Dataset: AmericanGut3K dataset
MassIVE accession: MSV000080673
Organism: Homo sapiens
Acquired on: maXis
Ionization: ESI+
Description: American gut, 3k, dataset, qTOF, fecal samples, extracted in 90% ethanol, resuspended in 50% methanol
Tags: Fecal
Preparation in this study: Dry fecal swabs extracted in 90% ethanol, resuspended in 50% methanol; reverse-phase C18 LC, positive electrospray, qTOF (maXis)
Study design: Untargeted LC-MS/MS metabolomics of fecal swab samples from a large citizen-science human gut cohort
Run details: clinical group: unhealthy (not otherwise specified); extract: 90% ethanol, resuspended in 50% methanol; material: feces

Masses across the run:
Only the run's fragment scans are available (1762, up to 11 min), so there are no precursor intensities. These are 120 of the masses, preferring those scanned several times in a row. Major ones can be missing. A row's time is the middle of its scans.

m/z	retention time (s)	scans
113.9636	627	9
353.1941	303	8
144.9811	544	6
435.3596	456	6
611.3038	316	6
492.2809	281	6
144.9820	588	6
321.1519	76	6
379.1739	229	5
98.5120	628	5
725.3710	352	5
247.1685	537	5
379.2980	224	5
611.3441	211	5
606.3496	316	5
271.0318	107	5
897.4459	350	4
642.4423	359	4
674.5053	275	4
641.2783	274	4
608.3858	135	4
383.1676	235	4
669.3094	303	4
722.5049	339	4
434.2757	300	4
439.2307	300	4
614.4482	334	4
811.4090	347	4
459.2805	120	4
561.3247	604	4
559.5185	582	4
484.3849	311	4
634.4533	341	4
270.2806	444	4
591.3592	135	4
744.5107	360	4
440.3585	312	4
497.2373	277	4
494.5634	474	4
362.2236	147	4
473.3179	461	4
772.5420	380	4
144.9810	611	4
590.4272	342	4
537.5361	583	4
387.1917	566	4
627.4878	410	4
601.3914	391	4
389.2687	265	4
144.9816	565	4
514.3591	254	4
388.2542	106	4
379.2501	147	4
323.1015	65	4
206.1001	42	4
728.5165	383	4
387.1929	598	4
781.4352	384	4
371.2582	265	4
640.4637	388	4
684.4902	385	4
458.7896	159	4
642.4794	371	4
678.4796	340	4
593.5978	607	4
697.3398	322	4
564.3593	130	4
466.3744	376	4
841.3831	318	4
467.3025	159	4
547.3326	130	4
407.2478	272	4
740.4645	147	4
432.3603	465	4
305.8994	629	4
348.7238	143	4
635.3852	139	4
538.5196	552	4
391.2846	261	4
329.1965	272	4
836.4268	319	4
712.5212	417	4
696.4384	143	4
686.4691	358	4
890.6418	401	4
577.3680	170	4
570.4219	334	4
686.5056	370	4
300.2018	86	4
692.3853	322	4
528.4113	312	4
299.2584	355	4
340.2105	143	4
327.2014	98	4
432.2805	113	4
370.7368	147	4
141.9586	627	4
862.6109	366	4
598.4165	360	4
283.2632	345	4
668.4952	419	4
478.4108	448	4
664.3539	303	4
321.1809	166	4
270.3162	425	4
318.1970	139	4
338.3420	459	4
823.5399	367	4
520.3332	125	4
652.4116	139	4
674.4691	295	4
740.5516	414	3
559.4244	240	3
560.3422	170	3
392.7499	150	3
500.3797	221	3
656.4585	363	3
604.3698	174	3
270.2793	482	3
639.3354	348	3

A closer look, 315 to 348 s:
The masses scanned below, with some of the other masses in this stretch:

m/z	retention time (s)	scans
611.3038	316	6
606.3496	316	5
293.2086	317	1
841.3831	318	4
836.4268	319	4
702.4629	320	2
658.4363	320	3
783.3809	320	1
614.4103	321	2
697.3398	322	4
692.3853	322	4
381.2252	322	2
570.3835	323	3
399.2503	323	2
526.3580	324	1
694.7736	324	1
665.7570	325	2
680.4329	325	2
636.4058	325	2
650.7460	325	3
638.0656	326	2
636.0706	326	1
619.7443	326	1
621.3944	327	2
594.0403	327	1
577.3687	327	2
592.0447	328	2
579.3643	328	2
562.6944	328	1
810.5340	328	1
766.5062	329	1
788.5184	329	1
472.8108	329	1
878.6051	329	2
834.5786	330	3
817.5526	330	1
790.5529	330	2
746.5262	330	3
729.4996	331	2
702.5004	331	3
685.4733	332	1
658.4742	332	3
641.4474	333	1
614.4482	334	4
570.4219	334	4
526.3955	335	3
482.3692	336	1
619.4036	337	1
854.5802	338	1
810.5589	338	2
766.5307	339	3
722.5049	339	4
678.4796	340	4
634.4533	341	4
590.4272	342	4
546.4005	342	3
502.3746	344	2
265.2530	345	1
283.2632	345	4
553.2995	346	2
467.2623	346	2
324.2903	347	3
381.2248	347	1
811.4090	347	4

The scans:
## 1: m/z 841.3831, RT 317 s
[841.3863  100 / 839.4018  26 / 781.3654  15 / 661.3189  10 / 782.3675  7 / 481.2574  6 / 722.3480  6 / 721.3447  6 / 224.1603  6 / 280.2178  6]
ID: Losses from the precursor: C6H12O6 to 661.3189. Formula: undetermined. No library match.

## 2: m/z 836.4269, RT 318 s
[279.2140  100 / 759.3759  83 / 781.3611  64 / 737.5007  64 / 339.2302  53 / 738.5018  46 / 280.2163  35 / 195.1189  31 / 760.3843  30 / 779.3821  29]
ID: Formula: undetermined. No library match.

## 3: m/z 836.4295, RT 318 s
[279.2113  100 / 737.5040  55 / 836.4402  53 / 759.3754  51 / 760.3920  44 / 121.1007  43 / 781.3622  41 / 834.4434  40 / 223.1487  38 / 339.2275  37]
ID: By mass alone: 121.1007 C9H13+. Formula: undetermined. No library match.

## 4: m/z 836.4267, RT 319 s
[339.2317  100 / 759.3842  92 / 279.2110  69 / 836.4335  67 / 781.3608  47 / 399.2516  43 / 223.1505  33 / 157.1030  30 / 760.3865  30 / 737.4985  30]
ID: Formula: undetermined. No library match.

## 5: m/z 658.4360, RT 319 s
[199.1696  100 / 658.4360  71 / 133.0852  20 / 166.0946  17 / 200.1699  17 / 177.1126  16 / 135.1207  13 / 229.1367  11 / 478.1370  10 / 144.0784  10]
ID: Tentative composition C31H64NO13+. Estimated probability 0.77.
Assigned peaks:
- m/z 199.1696 C12H23O2+
- m/z 658.4360 C31H64NO13+ (precursor)

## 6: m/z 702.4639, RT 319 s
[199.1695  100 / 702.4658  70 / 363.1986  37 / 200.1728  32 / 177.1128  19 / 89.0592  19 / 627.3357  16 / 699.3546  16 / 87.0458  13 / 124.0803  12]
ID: By mass alone: 89.0592 C4H9O2+. Possible markers: 89.0592 (polyethylene glycol unit). Formula: undetermined. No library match.

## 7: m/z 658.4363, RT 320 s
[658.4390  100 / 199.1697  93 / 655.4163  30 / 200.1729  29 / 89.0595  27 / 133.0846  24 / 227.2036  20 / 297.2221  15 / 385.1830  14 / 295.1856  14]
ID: Tentative composition C31H64NO13+.

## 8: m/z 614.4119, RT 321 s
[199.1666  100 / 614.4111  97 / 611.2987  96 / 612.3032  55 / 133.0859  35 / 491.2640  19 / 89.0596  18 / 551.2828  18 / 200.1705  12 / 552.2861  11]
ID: Tentative composition C29H60NO12+. Much of the strong signal is not assigned to this ion.

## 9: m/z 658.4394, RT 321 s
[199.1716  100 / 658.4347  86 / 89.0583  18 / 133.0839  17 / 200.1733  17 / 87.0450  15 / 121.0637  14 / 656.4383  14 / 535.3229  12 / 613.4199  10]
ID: Tentative composition C31H64NO13+. A better scan would help confirm this.

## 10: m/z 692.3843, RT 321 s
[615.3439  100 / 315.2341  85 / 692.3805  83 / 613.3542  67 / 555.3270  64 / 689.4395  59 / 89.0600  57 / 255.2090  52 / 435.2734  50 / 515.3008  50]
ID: By mass alone: 89.0600 C4H9O2+. Possible markers: 89.0600 (polyethylene glycol unit). Formula: undetermined. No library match.

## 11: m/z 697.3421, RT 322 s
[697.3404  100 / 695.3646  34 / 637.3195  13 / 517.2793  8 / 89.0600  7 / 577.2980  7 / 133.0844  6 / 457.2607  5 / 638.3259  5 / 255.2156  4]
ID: Losses from the precursor: C2H4O2 to 637.3195, C6H12O6 to 517.2793. By mass alone: 89.0600 C4H9O2+. Possible markers: 89.0600 (polyethylene glycol unit). Formula: undetermined. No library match.

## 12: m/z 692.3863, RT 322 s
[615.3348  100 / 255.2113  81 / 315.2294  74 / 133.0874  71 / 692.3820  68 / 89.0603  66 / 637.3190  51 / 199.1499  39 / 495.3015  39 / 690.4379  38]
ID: By mass alone: 89.0603 C4H9O2+. Possible markers: 89.0603 (polyethylene glycol unit). Formula: undetermined. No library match.

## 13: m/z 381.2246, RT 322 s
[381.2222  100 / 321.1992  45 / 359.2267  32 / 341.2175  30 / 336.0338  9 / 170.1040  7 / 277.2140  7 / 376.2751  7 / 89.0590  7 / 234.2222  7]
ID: By mass alone: 89.0590 C4H9O2+. Possible markers: 89.0590 (polyethylene glycol unit). Formula: undetermined. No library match.

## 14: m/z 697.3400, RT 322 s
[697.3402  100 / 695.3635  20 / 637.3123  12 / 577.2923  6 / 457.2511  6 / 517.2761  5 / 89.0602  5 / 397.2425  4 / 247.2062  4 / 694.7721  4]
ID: Losses from the precursor: C6H12O6 to 517.2761. By mass alone: 89.0602 C4H9O2+. Possible markers: 89.0602 (polyethylene glycol unit). Formula: undetermined. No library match.

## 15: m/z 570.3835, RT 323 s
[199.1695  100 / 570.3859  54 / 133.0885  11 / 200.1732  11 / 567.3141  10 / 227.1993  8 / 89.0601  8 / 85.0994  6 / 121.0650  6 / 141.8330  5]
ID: By mass alone: 121.0650 C8H9O+, 89.0601 C4H9O2+. Formula: undetermined. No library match.

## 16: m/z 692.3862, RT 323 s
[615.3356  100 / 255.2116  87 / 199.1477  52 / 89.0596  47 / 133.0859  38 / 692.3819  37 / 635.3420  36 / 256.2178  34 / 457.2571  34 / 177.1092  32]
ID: By mass alone: 89.0596 C4H9O2+. Possible markers: 89.0596 (polyethylene glycol unit). Formula: undetermined. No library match.

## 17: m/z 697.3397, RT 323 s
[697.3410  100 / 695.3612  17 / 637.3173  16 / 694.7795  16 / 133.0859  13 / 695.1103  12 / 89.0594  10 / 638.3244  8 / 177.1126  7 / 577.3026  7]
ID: Losses from the precursor: C2H4O2 to 637.3173. By mass alone: 89.0594 C4H9O2+. Possible markers: 89.0594 (polyethylene glycol unit). Formula: undetermined. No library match.

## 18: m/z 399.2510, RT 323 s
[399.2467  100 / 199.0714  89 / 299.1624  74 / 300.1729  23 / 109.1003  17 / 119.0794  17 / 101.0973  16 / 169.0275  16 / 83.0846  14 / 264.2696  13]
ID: By mass alone: 109.1003 C8H13+, 83.0846 C6H11+. Formula: undetermined. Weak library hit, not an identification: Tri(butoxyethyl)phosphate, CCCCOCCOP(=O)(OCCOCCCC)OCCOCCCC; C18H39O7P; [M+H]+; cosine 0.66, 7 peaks.

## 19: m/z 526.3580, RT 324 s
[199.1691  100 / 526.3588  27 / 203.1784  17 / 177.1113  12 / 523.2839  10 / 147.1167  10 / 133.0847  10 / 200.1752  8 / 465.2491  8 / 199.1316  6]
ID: Tentative composition C25H52NO10+. Estimated probability 0.69.
Assigned peaks:
- m/z 147.1167 C11H15+
- m/z 199.1316 C11H19O3+
- m/z 199.1691 C12H23O2+
- m/z 203.1784 C15H23+
- m/z 526.3588 C25H52NO10+ (precursor)
Candidates for C25H48O10 [M+NH4]+, with the chance of each:
- CCCCCCCCCC(=O)OCCOCCOCCOCCOCCOCCOCC(=O)OC (0.36)
- CCCCCCCCCC(=O)OCCOCCOCCOCCOCCOCCOCCC(=O)O (0.20)
- something else (0.44)

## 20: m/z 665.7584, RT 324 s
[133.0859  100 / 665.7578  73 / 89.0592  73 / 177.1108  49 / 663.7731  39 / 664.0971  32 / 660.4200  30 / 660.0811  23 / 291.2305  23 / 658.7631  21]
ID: By mass alone: 89.0592 C4H9O2+. Possible markers: 89.0592 (polyethylene glycol unit). Formula: undetermined. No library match.

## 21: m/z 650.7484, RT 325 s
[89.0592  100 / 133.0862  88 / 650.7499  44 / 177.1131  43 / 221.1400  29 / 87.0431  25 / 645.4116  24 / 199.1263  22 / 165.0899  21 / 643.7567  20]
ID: By mass alone: 89.0592 C4H9O2+, 87.0431 C4H7O2+. Possible markers: 89.0592 (polyethylene glycol unit). Formula: undetermined. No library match.

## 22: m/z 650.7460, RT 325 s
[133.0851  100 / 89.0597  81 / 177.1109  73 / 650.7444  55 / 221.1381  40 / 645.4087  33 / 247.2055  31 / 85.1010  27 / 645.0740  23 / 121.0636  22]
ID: By mass alone: 89.0597 C4H9O2+, 85.1010 C6H13+. Possible markers: 89.0597 (polyethylene glycol unit). Formula: undetermined. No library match.

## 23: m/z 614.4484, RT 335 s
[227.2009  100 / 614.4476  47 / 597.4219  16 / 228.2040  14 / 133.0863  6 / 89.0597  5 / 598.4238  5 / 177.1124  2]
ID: [M+NH4]+ of C30H60O11; probably CCCCCCCCCCCC(=O)OCCOCCOCCOCCOCCOCCOCCOCCOCCO or a near isomer. Estimated probability 0.72. Class: Fatty Acyls.
Assigned peaks:
- m/z 89.0597 C4H9O2+
- m/z 227.2009 C14H27O2+
- m/z 597.4219 C30H61O11+
- m/z 614.4476 C30H64NO11+ (precursor)

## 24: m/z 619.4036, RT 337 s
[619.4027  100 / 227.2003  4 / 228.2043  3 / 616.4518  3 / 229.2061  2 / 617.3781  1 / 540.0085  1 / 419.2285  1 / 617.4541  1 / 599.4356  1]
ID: Appears at about the same time as scan 23, and the two masses fit one molecule, C30H60O11, as [M+NH4]+ there and [M+Na]+ here. So this ion is probably C30H60NaO11+.

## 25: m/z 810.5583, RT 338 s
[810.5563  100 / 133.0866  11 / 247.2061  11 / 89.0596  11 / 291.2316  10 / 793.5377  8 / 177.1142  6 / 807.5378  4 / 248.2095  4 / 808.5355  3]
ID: Tentative composition C41H80NO14+. A better scan would help confirm this. Estimated probability 0.74.
Assigned peaks:
- m/z 89.0596 C4H9O2+
- m/z 247.2061 C17H27O+
- m/z 291.2316 C19H31O2+
- m/z 810.5563 C41H80NO14+ (precursor)

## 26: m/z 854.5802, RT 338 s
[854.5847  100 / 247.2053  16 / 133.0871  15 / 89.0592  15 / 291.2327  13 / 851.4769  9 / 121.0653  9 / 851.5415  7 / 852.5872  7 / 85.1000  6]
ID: Tentative composition C43H84NO15+.

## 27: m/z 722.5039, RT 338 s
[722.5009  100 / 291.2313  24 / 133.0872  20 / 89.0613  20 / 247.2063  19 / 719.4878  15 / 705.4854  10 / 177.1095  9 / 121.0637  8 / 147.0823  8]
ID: Likely CCCCCCCCCc1ccc(OCCOCCOCCOCCOCCOCCOCCOCCOCCOCCOCCO)cc1 (C37H68O12, [M+NH4]+).

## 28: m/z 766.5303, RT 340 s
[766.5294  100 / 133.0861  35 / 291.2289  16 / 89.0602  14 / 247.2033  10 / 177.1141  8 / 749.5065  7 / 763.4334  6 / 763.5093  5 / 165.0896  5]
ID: Tentative composition C39H76NO13+. A better scan would help confirm this. Estimated probability 0.82.
Assigned peaks:
- m/z 89.0602 C4H9O2+
- m/z 749.5065 C39H73O13+
- m/z 766.5294 C39H76NO13+ (precursor)

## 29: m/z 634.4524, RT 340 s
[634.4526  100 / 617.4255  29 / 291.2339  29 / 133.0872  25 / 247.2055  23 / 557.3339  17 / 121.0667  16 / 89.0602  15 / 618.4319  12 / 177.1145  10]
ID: Composition C33H64NO10+; not identified further.

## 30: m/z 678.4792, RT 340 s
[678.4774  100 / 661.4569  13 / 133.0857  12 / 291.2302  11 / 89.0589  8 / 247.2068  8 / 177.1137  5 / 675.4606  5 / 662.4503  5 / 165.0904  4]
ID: Tentative composition C35H68NO11+. Estimated probability 0.78.
Assigned peaks:
- m/z 89.0589 C4H9O2+
- m/z 165.0904 C10H13O2+
- m/z 291.2302 C19H31O2+
- m/z 662.4503 C34H64NO11+
- m/z 678.4774 C35H68NO11+ (precursor)

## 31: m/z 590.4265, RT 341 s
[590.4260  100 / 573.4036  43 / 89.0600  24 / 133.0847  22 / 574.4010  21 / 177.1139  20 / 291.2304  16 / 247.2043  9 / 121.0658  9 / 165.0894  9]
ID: Tentative composition C31H60NO9+. This spectrum alone may not be enough to confirm it.

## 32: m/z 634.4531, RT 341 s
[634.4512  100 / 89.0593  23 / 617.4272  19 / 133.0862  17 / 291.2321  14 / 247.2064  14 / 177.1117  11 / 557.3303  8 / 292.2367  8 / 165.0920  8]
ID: Nonoxynol-9, CCCCCCCCCc1ccc(OCCOCCOCCOCCOCCOCCOCCOCCOCCO)cc1 or a close isomer (C33H60O10, [M+NH4]+). Estimated probability 0.92.
Assigned peaks:
- m/z 89.0593 C4H9O2+
- m/z 247.2064 C17H27O+
- m/z 291.2321 C19H31O2+
- m/z 617.4272 C33H61O10+
- m/z 634.4512 C33H64NO10+ (precursor)
Candidates for C33H60O10 [M+NH4]+, with the chance of each:
- Nonoxynol-9, CCCCCCCCCc1ccc(OCCOCCOCCOCCOCCOCCOCCOCCOCCO)cc1 (0.42)
- CCCCCCC(C)(C)c1ccc(OCCOCCOCCOCCOCCOCCOCCOCCOCCO)cc1 (0.08)
- CCC(C)CC(C)(CC)c1ccc(OCCOCCOCCOCCOCCOCCOCCOCCOCCO)cc1 (0.04)
- something else (0.46)

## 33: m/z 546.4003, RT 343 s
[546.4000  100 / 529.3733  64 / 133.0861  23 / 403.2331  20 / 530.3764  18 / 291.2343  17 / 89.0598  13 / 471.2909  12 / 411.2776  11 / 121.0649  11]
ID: C29H56NO8+; most likely C29H52O8 as [M+NH4]+. No structure assigned. Estimated probability 0.88.
Assigned peaks:
- m/z 121.0649 C8H9O+
- m/z 403.2331 C20H35O8+
- m/z 529.3733 C29H53O8+
- m/z 546.4000 C29H56NO8+ (precursor)
Candidates for C29H52O8 [M+NH4]+, with the chance of each:
- CCCCCCC(C)(C)c1ccc(OCCOCCOCCOCCOCCOCCOCCO)cc1 (0.21)
- CCCCCCCCCc1ccc(OCCOCCOCCOCCOCCOCCOCCO)cc1 (0.12)
- something else (0.67)

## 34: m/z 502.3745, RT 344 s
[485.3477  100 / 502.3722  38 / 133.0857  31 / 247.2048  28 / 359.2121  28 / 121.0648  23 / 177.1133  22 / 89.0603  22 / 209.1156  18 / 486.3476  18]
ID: Composition C27H52NO7+; not identified further. Estimated probability 0.90.
Assigned peaks:
- m/z 121.0648 C8H9O+
- m/z 209.1156 C12H17O3+
- m/z 247.2048 C17H27O+
- m/z 485.3477 C27H49O7+
- m/z 502.3722 C27H52NO7+ (precursor)

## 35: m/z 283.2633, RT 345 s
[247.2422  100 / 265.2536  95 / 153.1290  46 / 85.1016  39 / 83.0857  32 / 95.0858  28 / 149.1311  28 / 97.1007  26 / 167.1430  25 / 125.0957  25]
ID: Composition C18H35O2+; not identified further. Estimated probability 1.00. Class: Fatty Acyls. Possibly formed in the source.
Assigned peaks:
- m/z 83.0857 C6H11+
- m/z 85.1016 C6H13+
- m/z 95.0858 C7H11+
- m/z 97.1007 C7H13+
- m/z 125.0957 C8H13O+
- m/z 167.1430 C11H19O+
- m/z 247.2422 C18H31+
- m/z 265.2536 C18H33O+

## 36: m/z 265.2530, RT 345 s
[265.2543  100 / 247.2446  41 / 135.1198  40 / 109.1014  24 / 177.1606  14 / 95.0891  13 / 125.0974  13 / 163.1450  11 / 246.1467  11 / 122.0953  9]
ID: By mass alone: 109.1014 C8H13+. Formula: undetermined. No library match.

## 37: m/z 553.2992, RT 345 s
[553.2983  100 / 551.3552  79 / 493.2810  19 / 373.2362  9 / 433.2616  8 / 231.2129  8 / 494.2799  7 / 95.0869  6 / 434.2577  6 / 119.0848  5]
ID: Losses from the precursor: C6H12O6 to 373.2362. By mass alone: 119.0848 C9H11+. Formula: undetermined. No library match.

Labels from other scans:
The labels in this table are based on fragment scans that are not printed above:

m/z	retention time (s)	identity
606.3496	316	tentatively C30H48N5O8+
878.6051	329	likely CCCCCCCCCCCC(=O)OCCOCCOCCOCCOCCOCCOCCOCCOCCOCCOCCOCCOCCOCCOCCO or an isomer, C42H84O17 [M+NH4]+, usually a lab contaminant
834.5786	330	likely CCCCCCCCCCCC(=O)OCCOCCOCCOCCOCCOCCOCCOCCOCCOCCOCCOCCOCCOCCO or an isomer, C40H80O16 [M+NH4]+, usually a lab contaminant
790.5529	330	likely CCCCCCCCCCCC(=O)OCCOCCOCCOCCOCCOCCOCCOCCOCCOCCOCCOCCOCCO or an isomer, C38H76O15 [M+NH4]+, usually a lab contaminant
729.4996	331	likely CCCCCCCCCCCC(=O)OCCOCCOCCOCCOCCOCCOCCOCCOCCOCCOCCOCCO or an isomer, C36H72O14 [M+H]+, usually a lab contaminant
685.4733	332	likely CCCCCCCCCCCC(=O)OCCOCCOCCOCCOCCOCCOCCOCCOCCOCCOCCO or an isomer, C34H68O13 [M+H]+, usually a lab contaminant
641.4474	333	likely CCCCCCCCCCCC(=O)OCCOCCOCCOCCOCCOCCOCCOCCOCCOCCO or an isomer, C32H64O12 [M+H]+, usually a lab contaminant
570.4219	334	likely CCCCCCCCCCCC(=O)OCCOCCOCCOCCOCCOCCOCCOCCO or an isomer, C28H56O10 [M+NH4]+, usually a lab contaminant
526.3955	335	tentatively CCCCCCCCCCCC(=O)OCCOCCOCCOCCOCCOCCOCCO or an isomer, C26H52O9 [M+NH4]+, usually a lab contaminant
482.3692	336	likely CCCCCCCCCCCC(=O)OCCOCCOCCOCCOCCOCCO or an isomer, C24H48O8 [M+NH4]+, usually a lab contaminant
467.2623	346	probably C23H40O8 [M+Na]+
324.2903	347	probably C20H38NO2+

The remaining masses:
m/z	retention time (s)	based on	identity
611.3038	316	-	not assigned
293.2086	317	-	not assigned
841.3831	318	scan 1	not assigned
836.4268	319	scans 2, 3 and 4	not assigned
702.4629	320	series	probably a PEG-type polymer or detergent, in a series with steps of C2H4O
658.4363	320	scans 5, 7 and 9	tentatively C31H64NO13+, in a PEG-type series, so probably a contaminant
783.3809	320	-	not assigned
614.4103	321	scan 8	tentatively C29H60NO12+ (the spectrum may be mixed), in a PEG-type series, so probably a contaminant
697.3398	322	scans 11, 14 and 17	not assigned
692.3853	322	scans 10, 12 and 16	not assigned
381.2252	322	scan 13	not assigned
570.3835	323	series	probably a PEG-type polymer or detergent, in a series with steps of C2H4O
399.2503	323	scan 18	not assigned
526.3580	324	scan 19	tentatively C25H52NO10+, in a PEG-type series, so probably a contaminant
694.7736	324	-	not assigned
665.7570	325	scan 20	not assigned
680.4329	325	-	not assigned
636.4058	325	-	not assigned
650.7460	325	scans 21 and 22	not assigned
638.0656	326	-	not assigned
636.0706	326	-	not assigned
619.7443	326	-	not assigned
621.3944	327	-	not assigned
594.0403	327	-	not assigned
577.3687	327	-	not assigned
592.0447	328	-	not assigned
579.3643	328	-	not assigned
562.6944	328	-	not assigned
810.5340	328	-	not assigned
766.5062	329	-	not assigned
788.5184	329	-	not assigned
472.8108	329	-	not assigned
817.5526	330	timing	probably [M+H]+ of the molecule that gives 834.5786 (C40H80O16), usually a lab contaminant
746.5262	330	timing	probably [M+NH4]+ of the molecule that gives 729.4996 (C36H72O14), usually a lab contaminant
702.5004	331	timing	probably [M+NH4]+ of the molecule that gives 685.4733 (C34H68O13), usually a lab contaminant
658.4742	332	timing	probably [M+NH4]+ of the molecule that gives 641.4474 (C32H64O12), usually a lab contaminant
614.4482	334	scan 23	likely CCCCCCCCCCCC(=O)OCCOCCOCCOCCOCCOCCOCCOCCOCCO or an isomer, C30H60O11 [M+NH4]+, usually a lab contaminant
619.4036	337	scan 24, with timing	probably [M+Na]+ of the molecule that gives 614.4482 (likely CCCCCCCCCCCC(=O)OCCOCCOCCOCCOCCOCCOCCOCCOCCO or an isomer), usually a lab contaminant
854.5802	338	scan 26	tentatively C43H84NO15+, in a PEG-type series, so probably a contaminant
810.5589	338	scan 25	tentatively C41H80NO14+, in a PEG-type series, so probably a contaminant
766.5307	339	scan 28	tentatively C39H76NO13+, in a PEG-type series, so probably a contaminant
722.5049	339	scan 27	likely CCCCCCCCCc1ccc(OCCOCCOCCOCCOCCOCCOCCOCCOCCOCCOCCO)cc1, C37H68O12 [M+NH4]+, usually a lab contaminant
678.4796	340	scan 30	tentatively C35H68NO11+, in a PEG-type series, so probably a contaminant
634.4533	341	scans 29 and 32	Nonoxynol-9 or an isomer, C33H60O10 [M+NH4]+, usually a lab contaminant
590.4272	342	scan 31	tentatively C31H60NO9+, in a PEG-type series, so probably a contaminant
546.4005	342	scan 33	probably C29H52O8 [M+NH4]+, in a PEG-type series, so probably a contaminant
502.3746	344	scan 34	C27H52NO7+, in a PEG-type series, so probably a contaminant
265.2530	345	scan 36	not assigned
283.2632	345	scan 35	C18H35O2+
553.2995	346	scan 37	not assigned
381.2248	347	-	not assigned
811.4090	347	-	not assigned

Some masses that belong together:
- At 330 s, 2 masses probably come from one molecule, likely CCCCCCCCCCCC(=O)OCCOCCOCCOCCOCCOCCOCCOCCOCCOCCOCCOCCOCCOCCO or an isomer (C40H80O16), usually a lab contaminant: 834.5786 [M+NH4]+ and 817.5526 [M+H]+.
- At 331 s, 2 masses probably come from one molecule, likely CCCCCCCCCCCC(=O)OCCOCCOCCOCCOCCOCCOCCOCCOCCOCCOCCOCCO or an isomer (C36H72O14), usually a lab contaminant: 729.4996 [M+H]+ and 746.5262 [M+NH4]+.
- At 332 s, 2 masses probably come from one molecule, likely CCCCCCCCCCCC(=O)OCCOCCOCCOCCOCCOCCOCCOCCOCCOCCOCCO or an isomer (C34H68O13), usually a lab contaminant: 685.4733 [M+H]+ and 702.5004 [M+NH4]+.
- At 333 s, 2 masses probably come from one molecule, likely CCCCCCCCCCCC(=O)OCCOCCOCCOCCOCCOCCOCCOCCOCCOCCO or an isomer (C32H64O12), usually a lab contaminant: 641.4474 [M+H]+ and 658.4742 [M+NH4]+.
- At 334 s, 2 masses probably come from one molecule, likely CCCCCCCCCCCC(=O)OCCOCCOCCOCCOCCOCCOCCOCCOCCO or an isomer (C30H60O11), usually a lab contaminant: 614.4482 [M+NH4]+ and 619.4036 [M+Na]+.